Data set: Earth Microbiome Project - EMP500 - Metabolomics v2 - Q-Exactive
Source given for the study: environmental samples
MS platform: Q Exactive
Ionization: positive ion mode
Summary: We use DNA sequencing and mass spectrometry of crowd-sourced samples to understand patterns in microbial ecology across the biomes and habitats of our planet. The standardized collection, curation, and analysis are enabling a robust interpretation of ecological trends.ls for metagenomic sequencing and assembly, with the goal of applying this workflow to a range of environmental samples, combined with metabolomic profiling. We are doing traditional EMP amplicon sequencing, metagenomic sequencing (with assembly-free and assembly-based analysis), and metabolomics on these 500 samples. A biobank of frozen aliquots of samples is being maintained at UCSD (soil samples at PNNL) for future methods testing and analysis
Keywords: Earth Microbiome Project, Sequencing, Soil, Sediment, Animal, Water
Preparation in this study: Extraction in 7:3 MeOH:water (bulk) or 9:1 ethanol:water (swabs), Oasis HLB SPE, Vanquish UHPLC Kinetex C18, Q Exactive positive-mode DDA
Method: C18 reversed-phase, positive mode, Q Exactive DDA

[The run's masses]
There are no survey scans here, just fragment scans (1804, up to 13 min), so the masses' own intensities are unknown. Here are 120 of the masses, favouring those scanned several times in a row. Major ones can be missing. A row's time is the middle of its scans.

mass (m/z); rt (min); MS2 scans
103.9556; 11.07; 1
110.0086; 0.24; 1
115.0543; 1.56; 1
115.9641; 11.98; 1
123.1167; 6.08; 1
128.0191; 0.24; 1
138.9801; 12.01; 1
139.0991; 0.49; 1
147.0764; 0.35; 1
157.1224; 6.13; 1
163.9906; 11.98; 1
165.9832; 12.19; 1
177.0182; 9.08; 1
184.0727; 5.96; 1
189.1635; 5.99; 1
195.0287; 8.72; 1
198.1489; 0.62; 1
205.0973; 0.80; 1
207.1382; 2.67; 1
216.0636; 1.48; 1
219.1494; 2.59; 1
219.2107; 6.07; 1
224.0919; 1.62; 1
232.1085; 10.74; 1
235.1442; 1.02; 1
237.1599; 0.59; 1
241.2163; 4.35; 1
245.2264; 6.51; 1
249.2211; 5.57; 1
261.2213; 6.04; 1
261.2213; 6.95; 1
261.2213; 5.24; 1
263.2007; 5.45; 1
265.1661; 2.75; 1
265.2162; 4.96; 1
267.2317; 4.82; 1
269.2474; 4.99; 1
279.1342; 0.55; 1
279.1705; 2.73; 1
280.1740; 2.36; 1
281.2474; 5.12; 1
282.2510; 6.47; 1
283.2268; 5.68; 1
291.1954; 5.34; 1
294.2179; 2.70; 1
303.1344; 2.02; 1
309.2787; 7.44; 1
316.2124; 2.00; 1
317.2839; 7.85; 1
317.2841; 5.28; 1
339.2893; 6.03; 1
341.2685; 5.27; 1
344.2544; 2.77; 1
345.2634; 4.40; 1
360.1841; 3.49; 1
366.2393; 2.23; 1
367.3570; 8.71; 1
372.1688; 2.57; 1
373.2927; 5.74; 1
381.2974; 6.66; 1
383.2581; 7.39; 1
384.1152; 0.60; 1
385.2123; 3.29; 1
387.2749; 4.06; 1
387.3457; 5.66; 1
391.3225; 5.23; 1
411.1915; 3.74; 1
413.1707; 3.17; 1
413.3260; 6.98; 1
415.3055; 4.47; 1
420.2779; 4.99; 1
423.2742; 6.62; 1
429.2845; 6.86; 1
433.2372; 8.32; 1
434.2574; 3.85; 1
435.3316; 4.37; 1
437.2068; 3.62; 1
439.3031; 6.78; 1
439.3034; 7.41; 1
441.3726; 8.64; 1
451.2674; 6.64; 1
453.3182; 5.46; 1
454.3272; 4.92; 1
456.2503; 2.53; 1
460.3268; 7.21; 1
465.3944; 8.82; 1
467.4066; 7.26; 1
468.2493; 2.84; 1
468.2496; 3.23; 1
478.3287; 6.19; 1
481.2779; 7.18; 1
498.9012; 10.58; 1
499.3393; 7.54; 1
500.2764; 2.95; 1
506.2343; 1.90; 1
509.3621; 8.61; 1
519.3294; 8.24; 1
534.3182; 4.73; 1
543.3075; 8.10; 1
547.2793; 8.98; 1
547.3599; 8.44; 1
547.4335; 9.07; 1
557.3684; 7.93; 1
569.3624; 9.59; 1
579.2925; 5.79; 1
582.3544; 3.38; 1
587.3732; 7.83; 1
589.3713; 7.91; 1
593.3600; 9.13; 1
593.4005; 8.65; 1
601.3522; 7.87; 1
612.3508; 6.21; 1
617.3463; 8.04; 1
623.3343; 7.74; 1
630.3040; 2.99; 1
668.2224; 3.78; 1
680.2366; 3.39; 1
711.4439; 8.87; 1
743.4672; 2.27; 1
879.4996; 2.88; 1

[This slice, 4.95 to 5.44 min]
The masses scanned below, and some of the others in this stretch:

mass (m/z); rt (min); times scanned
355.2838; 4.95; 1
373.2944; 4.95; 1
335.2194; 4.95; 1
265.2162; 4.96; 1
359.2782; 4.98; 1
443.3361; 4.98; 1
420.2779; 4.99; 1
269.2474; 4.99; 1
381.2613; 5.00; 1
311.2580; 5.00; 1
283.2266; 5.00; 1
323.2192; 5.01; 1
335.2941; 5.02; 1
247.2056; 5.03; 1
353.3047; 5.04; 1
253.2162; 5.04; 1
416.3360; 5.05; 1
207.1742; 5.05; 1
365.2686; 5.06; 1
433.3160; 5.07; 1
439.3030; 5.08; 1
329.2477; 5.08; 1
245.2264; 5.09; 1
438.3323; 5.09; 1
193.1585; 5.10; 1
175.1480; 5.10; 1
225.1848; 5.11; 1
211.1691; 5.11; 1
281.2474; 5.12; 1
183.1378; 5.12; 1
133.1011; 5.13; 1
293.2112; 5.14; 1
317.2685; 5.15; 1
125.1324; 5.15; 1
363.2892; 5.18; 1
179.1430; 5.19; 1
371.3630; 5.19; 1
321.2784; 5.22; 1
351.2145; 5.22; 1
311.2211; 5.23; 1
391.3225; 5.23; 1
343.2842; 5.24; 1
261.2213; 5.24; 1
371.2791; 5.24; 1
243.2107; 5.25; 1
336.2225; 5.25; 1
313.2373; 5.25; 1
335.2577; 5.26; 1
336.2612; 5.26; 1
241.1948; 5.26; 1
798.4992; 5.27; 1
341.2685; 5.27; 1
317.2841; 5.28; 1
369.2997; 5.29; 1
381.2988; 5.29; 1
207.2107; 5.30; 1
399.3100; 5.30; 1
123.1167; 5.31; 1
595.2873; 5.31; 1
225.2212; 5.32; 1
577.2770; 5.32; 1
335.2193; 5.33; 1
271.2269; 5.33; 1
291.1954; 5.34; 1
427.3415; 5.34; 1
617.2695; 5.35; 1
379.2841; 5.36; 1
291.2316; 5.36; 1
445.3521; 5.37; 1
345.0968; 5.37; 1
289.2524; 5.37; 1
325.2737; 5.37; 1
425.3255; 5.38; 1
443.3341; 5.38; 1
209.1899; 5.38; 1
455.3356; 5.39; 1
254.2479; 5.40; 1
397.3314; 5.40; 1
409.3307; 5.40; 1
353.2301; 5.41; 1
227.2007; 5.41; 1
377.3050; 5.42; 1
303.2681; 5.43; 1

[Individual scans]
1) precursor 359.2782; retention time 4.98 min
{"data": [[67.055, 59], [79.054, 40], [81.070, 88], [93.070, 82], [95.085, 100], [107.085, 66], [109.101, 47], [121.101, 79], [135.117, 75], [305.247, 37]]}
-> Ion C20H39O5+, likely [M+H]+ of C20H38O5; structure open. (p = 0.98).
Peak assignments: 305.247 C20H33O2+; 109.101 C8H13+; 107.085 C8H11+; 95.085 C7H11+; 93.070 C7H9+; 81.070 C6H9+; 79.054 C6H7+; 67.055 C5H7+

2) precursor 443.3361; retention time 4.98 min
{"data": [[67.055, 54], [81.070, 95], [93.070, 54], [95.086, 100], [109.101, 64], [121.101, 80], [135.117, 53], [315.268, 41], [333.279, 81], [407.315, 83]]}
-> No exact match. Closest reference: MG 18:2 ([M+H]+ 355.2843), shifted by +88.0524 (+C4H8O2). So [M+H]+ of C25H46O6. The formula is firmer than the structure.
Peak assignments: 333.279 C22H37O2+; 109.101 C8H13+; 95.086 C7H11+; 93.070 C7H9+; 81.070 C6H9+

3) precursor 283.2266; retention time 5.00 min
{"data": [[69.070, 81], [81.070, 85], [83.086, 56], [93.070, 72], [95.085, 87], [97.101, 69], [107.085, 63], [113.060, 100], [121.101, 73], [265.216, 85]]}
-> Level 3: related to FA 18:2, with +O -CH2 (+1.9793 Da). That gives C17H30O3 ([M+H]+). The formula is firmer than the structure.
Peak assignments: 265.216 C17H29O2+; 113.060 C6H9O2+; 107.085 C8H11+; 97.101 C7H13+; 95.085 C7H11+; 93.070 C7H9+; 83.086 C6H11+; 81.070 C6H9+; 69.070 C5H9+

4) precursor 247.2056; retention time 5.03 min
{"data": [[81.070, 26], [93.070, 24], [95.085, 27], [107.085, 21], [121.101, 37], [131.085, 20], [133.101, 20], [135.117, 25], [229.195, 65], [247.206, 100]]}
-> Comes out with scan 3, and together they fit one molecule, C17H30O3, as [M+H]+ there and [M+H-2H2O]+ here. That would make the ion C17H27O+.
Peak assignments: 247.206 C17H27O+ (precursor); 229.195 C17H25+; 133.101 C10H13+; 131.085 C10H11+; 107.085 C8H11+; 95.085 C7H11+; 93.070 C7H9+; 81.070 C6H9+

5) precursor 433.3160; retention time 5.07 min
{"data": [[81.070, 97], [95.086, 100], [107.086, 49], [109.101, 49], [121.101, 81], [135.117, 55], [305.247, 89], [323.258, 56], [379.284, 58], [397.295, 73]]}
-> Ion C23H45O7+, likely [M+H]+ of C23H44O7; structure open. (p = 0.85).
Peak assignments: 397.295 C23H41O5+; 379.284 C23H39O4+; 323.258 C20H35O3+; 305.247 C20H33O2+; 109.101 C8H13+; 107.086 C8H11+; 95.086 C7H11+; 81.070 C6H9+

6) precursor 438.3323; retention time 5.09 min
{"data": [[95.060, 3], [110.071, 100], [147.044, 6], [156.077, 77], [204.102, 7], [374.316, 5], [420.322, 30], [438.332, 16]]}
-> Ion C24H44N3O4+, likely [M+H]+ of C24H43N3O4; structure open. (p = 0.99).
Peak assignments: 438.332 C24H44N3O4+ (precursor); 420.322 C24H42N3O3+; 374.316 C23H40N3O+; 204.102 C12H14NO2+; 156.077 C6H10N3O2+; 147.044 C9H7O2+; 110.071 C5H8N3+

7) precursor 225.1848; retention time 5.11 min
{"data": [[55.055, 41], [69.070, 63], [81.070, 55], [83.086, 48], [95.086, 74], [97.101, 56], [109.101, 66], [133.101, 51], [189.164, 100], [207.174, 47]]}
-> Level 3: related to the [M+H-H2O]+ ion of 12-Hydroxy lauric acid, O=C(O)CCCCCCCCCCCO, with +C2H2 (+26.0157 Da). Ion formula C14H25O2+. Suggests C2H2 more (two carbons and a double bond). The link is tentative.
Peak assignments: 207.174 C14H23O+; 189.164 C14H21+; 109.101 C8H13+; 97.101 C7H13+; 95.086 C7H11+; 83.086 C6H11+; 81.070 C6H9+; 69.070 C5H9+; 55.055 C4H7+

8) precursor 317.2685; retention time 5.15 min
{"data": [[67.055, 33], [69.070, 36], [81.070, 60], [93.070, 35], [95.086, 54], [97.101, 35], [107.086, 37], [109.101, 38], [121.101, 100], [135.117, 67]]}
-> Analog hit: MG 16:1 | [M+H]+ | delta -12.0000 | -C. That gives C18H36O4 ([M+H]+). The formula is firmer than the structure.
Peak assignments: 109.101 C8H13+; 107.086 C8H11+; 97.101 C7H13+; 95.086 C7H11+; 93.070 C7H9+; 81.070 C6H9+; 69.070 C5H9+; 67.055 C5H7+

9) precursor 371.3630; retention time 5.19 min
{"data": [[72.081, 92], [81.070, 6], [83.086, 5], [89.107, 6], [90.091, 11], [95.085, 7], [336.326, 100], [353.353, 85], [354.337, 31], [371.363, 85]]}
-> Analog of 3-hydroxylauroyl putrescine (CCCCCCCCCC(O)CC(=O)NCCCCN); mass difference +84.0939, +C6H12. Likely C22H46N2O2, observed as [M+H]+. Suggests C6H12 more (longer chain). The scaffold is a hypothesis.
Peak assignments: 371.363 C22H47N2O2+ (precursor); 354.337 C22H44NO2+; 353.353 C22H45N2O+; 336.326 C22H42NO+; 95.085 C7H11+; 89.107 C4H13N2+; 83.086 C6H11+; 81.070 C6H9+; 72.081 C4H10N+

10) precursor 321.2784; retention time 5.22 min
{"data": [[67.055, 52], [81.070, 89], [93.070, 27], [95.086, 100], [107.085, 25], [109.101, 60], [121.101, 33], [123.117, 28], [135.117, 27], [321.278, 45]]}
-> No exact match. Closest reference: FA 20:2;O ([M+H-H2O]+ 307.2632), shifted by +14.0157 (+CH2). That gives C21H37O2+. Likely change: one more CH2 (methylated form or homolog). Treat the relationship as a lead only.
Peak assignments: 321.278 C21H37O2+ (precursor); 123.117 C9H15+; 109.101 C8H13+; 107.085 C8H11+; 95.086 C7H11+; 93.070 C7H9+; 81.070 C6H9+; 67.055 C5H7+

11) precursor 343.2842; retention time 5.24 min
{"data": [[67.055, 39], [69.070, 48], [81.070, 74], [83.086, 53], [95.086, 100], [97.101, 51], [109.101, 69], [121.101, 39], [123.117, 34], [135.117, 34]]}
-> Ion C20H39O4+, likely [M+H]+ of C20H38O4; structure open. (p = 0.74).
Peak assignments: 123.117 C9H15+; 109.101 C8H13+; 97.101 C7H13+; 95.086 C7H11+; 83.086 C6H11+; 81.070 C6H9+; 69.070 C5H9+; 67.055 C5H7+

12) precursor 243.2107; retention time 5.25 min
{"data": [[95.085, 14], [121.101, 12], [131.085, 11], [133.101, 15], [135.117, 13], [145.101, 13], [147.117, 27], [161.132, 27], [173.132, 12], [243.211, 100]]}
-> The ion is C18H27+. (p = 1.00).
Peak assignments: 243.211 C18H27+ (precursor); 173.132 C13H17+; 161.132 C12H17+; 147.117 C11H15+; 145.101 C11H13+; 133.101 C10H13+; 131.085 C10H11+; 95.085 C7H11+

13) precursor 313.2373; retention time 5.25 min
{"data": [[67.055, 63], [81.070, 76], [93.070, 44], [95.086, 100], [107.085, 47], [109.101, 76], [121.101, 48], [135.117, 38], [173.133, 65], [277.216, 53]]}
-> Tentatively the lipid FA 18:2;O2 (C18H32O4, [M+H]+). (p = 0.57).
Peak assignments: 277.216 C18H29O2+; 109.101 C8H13+; 107.085 C8H11+; 95.086 C7H11+; 93.070 C7H9+; 81.070 C6H9+; 67.055 C5H7+

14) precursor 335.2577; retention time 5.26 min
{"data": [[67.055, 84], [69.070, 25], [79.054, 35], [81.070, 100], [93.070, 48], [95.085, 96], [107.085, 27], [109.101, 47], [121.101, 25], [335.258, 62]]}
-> The ion is C21H35O3+. (p = 1.00).
Peak assignments: 335.258 C21H35O3+ (precursor); 109.101 C8H13+; 107.085 C8H11+; 95.085 C7H11+; 93.070 C7H9+; 81.070 C6H9+; 79.054 C6H7+; 69.070 C5H9+; 67.055 C5H7+

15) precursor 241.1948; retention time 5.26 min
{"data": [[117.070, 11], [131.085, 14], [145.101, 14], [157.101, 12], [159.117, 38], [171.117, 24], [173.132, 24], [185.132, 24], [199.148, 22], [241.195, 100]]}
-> The ion is C18H25+. (p = 1.00).
Peak assignments: 241.195 C18H25+ (precursor); 199.148 C15H19+; 185.132 C14H17+; 173.132 C13H17+; 171.117 C13H15+; 159.117 C12H15+; 157.101 C12H13+; 145.101 C11H13+; 131.085 C10H11+; 117.070 C9H9+

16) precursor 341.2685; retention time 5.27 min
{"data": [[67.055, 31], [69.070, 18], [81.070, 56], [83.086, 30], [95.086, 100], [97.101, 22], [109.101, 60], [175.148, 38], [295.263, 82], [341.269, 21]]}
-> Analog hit: FA 20:2 | [M+H]+ | delta +31.9898 | +O2. So [M+H]+ of C20H36O4. Suggests two more oxygens. The formula is firmer than the structure.
Peak assignments: 341.269 C20H37O4+ (precursor); 175.148 C13H19+; 109.101 C8H13+; 97.101 C7H13+; 95.086 C7H11+; 83.086 C6H11+; 81.070 C6H9+; 67.055 C5H7+

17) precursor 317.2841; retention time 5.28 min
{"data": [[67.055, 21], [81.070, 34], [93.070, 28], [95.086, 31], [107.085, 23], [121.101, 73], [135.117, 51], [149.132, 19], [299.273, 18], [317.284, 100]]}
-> The ion is C22H37O+. (p = 1.00).
Peak assignments: 317.284 C22H37O+ (precursor); 299.273 C22H35+; 149.132 C11H17+; 107.085 C8H11+; 95.086 C7H11+; 93.070 C7H9+; 81.070 C6H9+; 67.055 C5H7+

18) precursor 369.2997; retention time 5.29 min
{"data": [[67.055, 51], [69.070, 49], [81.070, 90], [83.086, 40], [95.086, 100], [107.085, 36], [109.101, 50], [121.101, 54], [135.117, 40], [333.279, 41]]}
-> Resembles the [M+H]+ spectrum of FA 20:3;O2 (m/z 339.2530); the precursor differs by +C2H6. Likely C22H40O4, observed as [M+H]+. The link is tentative.
Peak assignments: 333.279 C22H37O2+; 109.101 C8H13+; 107.085 C8H11+; 95.086 C7H11+; 83.086 C6H11+; 81.070 C6H9+; 69.070 C5H9+; 67.055 C5H7+

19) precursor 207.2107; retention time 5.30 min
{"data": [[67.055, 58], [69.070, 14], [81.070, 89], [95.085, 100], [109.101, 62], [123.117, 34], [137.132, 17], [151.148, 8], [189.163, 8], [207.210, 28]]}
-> The ion is C15H27+. (p = 1.00).
Peak assignments: 207.210 C15H27+ (precursor); 151.148 C11H19+; 137.132 C10H17+; 123.117 C9H15+; 109.101 C8H13+; 95.085 C7H11+; 81.070 C6H9+; 69.070 C5H9+; 67.055 C5H7+

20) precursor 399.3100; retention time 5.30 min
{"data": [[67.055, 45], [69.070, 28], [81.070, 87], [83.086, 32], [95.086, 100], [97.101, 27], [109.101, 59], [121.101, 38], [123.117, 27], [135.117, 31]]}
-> Level 3: related to MG 16:1, with +C4H6O (+70.0419 Da). That gives C23H42O5 ([M+H]+). Treat the relationship as a lead only.
Peak assignments: 123.117 C9H15+; 109.101 C8H13+; 97.101 C7H13+; 95.086 C7H11+; 83.086 C6H11+; 81.070 C6H9+; 69.070 C5H9+; 67.055 C5H7+

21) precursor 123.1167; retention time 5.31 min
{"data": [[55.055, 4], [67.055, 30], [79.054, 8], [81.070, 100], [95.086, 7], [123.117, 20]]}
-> The ion is C9H15+. (p = 1.00).
Peak assignments: 123.117 C9H15+ (precursor); 95.086 C7H11+; 81.070 C6H9+; 79.054 C6H7+; 67.055 C5H7+

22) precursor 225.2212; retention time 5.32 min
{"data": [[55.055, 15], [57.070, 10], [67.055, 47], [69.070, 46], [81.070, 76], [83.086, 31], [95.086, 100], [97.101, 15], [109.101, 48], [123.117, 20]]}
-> The ion is C15H29O+. (p = 1.00).
Peak assignments: 123.117 C9H15+; 109.101 C8H13+; 97.101 C7H13+; 95.086 C7H11+; 83.086 C6H11+; 81.070 C6H9+; 69.070 C5H9+; 67.055 C5H7+; 57.070 C4H9+; 55.055 C4H7+

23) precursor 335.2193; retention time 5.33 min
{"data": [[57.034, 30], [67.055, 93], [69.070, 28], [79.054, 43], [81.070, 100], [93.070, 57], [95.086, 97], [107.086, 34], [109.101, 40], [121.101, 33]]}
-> Appears at about the same time as scan 13, and together they fit one molecule, C18H32O4, as [M+H]+ there and [M+Na]+ here. That would make the ion C18H32NaO4+.
Peak assignments: 109.101 C8H13+; 107.086 C8H11+; 95.086 C7H11+; 93.070 C7H9+; 81.070 C6H9+; 79.054 C6H7+; 69.070 C5H9+; 67.055 C5H7+; 57.034 C3H5O+

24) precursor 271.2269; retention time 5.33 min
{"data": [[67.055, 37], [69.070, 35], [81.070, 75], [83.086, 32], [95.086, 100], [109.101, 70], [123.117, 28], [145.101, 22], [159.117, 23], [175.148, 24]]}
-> The ion is C16H31O3+. (p = 0.97).
Peak assignments: 175.148 C13H19+; 145.101 C11H13+; 123.117 C9H15+; 109.101 C8H13+; 95.086 C7H11+; 83.086 C6H11+; 81.070 C6H9+; 69.070 C5H9+; 67.055 C5H7+

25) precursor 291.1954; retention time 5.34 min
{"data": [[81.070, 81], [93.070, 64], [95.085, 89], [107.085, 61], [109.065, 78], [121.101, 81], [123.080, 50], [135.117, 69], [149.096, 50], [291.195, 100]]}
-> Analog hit: FA 18:3;O2 | [M+H-H2O]+ | delta -2.0157 | -H2. Ion formula C18H27O3+. The formula is firmer than the structure.
Peak assignments: 291.195 C18H27O3+ (precursor); 149.096 C10H13O+; 123.080 C8H11O+; 109.065 C7H9O+; 107.085 C8H11+; 95.085 C7H11+; 93.070 C7H9+; 81.070 C6H9+

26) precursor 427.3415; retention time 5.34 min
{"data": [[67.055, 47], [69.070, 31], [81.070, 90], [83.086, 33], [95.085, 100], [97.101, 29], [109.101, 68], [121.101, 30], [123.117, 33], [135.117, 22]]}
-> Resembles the [M+H]+ spectrum of MG 18:1 (m/z 357.2999); the precursor differs by +C4H6O. So [M+H]+ of C25H46O5. The link is tentative.
Peak assignments: 123.117 C9H15+; 109.101 C8H13+; 97.101 C7H13+; 95.085 C7H11+; 83.086 C6H11+; 81.070 C6H9+; 69.070 C5H9+; 67.055 C5H7+

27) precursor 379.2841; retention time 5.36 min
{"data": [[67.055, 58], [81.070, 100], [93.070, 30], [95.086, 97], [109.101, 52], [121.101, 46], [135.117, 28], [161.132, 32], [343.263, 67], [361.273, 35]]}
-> The ion is C23H39O4+. (p = 1.00).
Peak assignments: 361.273 C23H37O3+; 343.263 C23H35O2+; 161.132 C12H17+; 109.101 C8H13+; 95.086 C7H11+; 93.070 C7H9+; 81.070 C6H9+; 67.055 C5H7+

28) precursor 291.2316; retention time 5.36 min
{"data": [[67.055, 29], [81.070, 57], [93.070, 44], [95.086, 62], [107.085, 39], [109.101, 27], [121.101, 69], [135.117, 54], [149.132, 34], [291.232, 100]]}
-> The ion is C19H31O2+. (p = 1.00). Class: Fatty Acyls.
Peak assignments: 291.232 C19H31O2+ (precursor); 149.132 C11H17+; 109.101 C8H13+; 107.085 C8H11+; 95.086 C7H11+; 93.070 C7H9+; 81.070 C6H9+; 67.055 C5H7+

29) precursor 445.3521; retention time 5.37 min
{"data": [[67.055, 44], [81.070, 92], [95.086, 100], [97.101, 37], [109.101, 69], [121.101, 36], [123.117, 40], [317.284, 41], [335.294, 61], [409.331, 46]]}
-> Level 3: related to MG 18:1, with +C4H8O2 (+88.0524 Da). So [M+H]+ of C25H48O6. The link is tentative.
Peak assignments: 335.294 C22H39O2+; 123.117 C9H15+; 109.101 C8H13+; 97.101 C7H13+; 95.086 C7H11+; 81.070 C6H9+; 67.055 C5H7+

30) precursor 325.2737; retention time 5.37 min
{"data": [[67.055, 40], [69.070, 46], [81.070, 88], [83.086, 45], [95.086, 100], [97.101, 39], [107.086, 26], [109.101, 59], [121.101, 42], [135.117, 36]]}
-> The ion is C20H37O3+. (p = 1.00).
Peak assignments: 109.101 C8H13+; 107.086 C8H11+; 97.101 C7H13+; 95.086 C7H11+; 83.086 C6H11+; 81.070 C6H9+; 69.070 C5H9+; 67.055 C5H7+

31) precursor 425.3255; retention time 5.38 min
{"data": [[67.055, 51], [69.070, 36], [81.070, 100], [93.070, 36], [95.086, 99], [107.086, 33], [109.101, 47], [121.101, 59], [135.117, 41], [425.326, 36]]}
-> Best formula C25H44O5 as [M+H]+; not identified further.
Peak assignments: 425.326 C25H45O5+ (precursor); 109.101 C8H13+; 107.086 C8H11+; 95.086 C7H11+; 93.070 C7H9+; 81.070 C6H9+; 69.070 C5H9+; 67.055 C5H7+

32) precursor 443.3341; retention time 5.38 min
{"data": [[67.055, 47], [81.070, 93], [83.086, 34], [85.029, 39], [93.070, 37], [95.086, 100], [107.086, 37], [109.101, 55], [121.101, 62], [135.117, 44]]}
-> Fragments with one fitting formula: 109.101 C8H13+, 107.086 C8H11+, 95.086 C7H11+, 93.070 C7H9+, 85.029 C4H5O2+, 83.086 C6H11+, 81.070 C6H9+, 67.055 C5H7+. Formula: undetermined. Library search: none.

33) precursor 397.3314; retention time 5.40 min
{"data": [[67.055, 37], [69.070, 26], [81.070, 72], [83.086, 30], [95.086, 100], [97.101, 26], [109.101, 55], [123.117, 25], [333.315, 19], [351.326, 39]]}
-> The ion is C24H45O4+. (p = 0.97).
Peak assignments: 351.326 C23H43O2+; 333.315 C23H41O+; 123.117 C9H15+; 109.101 C8H13+; 97.101 C7H13+; 95.086 C7H11+; 83.086 C6H11+; 81.070 C6H9+; 69.070 C5H9+; 67.055 C5H7+

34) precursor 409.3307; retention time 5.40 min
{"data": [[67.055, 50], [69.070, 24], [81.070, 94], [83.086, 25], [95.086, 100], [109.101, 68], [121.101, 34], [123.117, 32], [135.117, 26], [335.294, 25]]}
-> Comes out with scan 26, and the two masses fit one molecule, C25H46O5, as [M+H]+ there and [M+H-H2O]+ here. So this ion is probably C25H45O4+.
Peak assignments: 335.294 C22H39O2+; 123.117 C9H15+; 109.101 C8H13+; 95.086 C7H11+; 83.086 C6H11+; 81.070 C6H9+; 69.070 C5H9+; 67.055 C5H7+

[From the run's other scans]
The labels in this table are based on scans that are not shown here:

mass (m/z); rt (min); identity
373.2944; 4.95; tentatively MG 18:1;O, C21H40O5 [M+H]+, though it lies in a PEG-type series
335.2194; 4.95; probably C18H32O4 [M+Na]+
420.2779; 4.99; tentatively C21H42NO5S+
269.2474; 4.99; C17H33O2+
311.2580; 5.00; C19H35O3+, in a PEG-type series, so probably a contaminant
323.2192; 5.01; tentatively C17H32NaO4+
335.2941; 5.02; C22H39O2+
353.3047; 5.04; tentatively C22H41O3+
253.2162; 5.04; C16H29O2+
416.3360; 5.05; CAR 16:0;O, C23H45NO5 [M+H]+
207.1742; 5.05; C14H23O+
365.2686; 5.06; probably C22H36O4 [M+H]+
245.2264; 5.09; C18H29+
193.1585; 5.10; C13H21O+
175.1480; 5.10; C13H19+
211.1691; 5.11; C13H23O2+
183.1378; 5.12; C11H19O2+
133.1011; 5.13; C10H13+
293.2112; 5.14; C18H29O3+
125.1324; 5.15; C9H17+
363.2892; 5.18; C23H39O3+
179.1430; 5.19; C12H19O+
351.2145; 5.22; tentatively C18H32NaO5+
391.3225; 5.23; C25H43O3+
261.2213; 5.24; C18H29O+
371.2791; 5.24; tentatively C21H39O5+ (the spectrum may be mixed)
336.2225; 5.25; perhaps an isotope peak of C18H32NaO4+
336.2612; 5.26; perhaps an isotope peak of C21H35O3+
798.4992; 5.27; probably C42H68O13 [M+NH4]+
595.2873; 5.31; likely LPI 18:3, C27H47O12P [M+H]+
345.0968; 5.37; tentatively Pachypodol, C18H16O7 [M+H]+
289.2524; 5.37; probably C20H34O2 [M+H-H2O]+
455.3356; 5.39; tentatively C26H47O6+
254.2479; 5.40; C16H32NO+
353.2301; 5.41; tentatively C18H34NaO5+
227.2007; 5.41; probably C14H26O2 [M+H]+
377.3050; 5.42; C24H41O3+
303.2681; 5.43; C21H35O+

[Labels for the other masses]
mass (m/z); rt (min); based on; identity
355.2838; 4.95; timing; probably [M+H-H2O]+ of the molecule that gives 373.2944 (tentatively MG 18:1;O), though it lies in a PEG-type series
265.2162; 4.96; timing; probably [M+H-H2O]+ of the molecule that gives 283.2266 (C17H30O3)
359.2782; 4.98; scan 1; probably C20H38O5 [M+H]+
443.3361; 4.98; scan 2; probably C25H46O6 [M+H]+, in a PEG-type series, so probably a contaminant
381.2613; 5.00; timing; probably [M+Na]+ of the molecule that gives 359.2782 (C20H38O5)
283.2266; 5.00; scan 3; probably C17H30O3 [M+H]+
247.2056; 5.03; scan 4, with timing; probably [M+H-2H2O]+ of the molecule that gives 283.2266 (C17H30O3)
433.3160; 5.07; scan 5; probably C23H44O7 [M+H]+
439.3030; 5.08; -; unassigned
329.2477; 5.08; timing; probably [M+H-2H2O]+ of the molecule that gives 365.2686 (C22H36O4)
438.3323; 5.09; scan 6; probably C24H43N3O4 [M+H]+
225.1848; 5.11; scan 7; C14H25O2+
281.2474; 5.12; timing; probably [M+H-2H2O]+ of the molecule that gives 317.2685 (C18H36O4)
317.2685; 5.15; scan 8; probably C18H36O4 [M+H]+
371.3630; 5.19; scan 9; probably C22H46N2O2 [M+H]+
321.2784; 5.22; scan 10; C21H37O2+, in a PEG-type series, so probably a contaminant
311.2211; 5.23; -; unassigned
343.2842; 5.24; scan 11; probably C20H38O4 [M+H]+
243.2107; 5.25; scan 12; C18H27+
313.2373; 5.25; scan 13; tentatively FA 18:2;O2, C18H32O4 [M+H]+
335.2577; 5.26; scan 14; C21H35O3+
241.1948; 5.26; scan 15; C18H25+
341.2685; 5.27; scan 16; probably C20H36O4 [M+H]+
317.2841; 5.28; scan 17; C22H37O+
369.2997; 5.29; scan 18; probably C22H40O4 [M+H]+
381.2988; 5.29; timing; probably [M+H-H2O]+ of the molecule that gives 399.3100 (C23H42O5), in a PEG-type series, so probably a contaminant
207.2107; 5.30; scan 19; C15H27+
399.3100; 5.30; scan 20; probably C23H42O5 [M+H]+, in a PEG-type series, so probably a contaminant
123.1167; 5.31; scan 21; C9H15+
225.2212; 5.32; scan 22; C15H29O+
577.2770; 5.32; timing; probably [M+H-H2O]+ of the molecule that gives 595.2873 (likely LPI 18:3)
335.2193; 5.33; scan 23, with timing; probably [M+Na]+ of the molecule that gives 313.2373 (tentatively FA 18:2;O2)
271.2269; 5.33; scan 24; C16H31O3+
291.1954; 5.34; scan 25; C18H27O3+
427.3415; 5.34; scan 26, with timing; probably [M+H-H2O]+ of the molecule that gives 445.3521 (C25H48O6)
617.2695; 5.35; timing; probably [M+Na]+ of the molecule that gives 595.2873 (likely LPI 18:3)
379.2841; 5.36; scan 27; C23H39O4+
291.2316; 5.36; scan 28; C19H31O2+
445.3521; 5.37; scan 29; probably C25H48O6 [M+H]+
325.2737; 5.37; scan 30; C20H37O3+
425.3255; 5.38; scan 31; probably C25H44O5 [M+H]+, in a PEG-type series, so probably a contaminant
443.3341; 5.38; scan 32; unassigned
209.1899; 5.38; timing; probably [M+H-H2O]+ of the molecule that gives 227.2007 (C14H26O2)
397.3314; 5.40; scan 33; C24H45O4+
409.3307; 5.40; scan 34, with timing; probably [M+H-2H2O]+ of the molecule that gives 445.3521 (C25H48O6)

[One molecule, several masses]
- At 4.95 min, 2 masses probably come from one molecule, tentatively MG 18:1;O (C21H40O5), though it lies in a PEG-type series: 373.2944 [M+H]+ and 355.2838 [M+H-H2O]+.
- At 4.98 min, 2 masses probably come from one molecule, C20H38O5: 359.2782 [M+H]+ and 381.2613 [M+Na]+.
- At 5.00 min, 3 masses probably come from one molecule, C17H30O3: 283.2266 [M+H]+, 265.2162 [M+H-H2O]+ and 247.2056 [M+H-2H2O]+.
- At 5.06 min, 2 masses probably come from one molecule, C22H36O4: 365.2686 [M+H]+ and 329.2477 [M+H-2H2O]+.
- At 5.15 min, 2 masses probably come from one molecule, C18H36O4: 317.2685 [M+H]+ and 281.2474 [M+H-2H2O]+.
- At 5.25 min, 2 masses probably come from one molecule, tentatively FA 18:2;O2 (C18H32O4): 313.2373 [M+H]+ and 335.2193 [M+Na]+.
- At 5.30 min, 2 masses probably come from one molecule, C23H42O5, in a PEG-type series, so probably a contaminant: 399.3100 [M+H]+ and 381.2988 [M+H-H2O]+.
- At 5.31 min, 3 masses probably come from one molecule, likely LPI 18:3 (C27H47O12P): 595.2873 [M+H]+, 617.2695 [M+Na]+ and 577.2770 [M+H-H2O]+.
- At 5.37 min, 3 masses probably come from one molecule, C25H48O6: 445.3521 [M+H]+, 427.3415 [M+H-H2O]+ and 409.3307 [M+H-2H2O]+.
- At 5.41 min, 2 masses probably come from one molecule, C14H26O2: 227.2007 [M+H]+ and 209.1899 [M+H-H2O]+.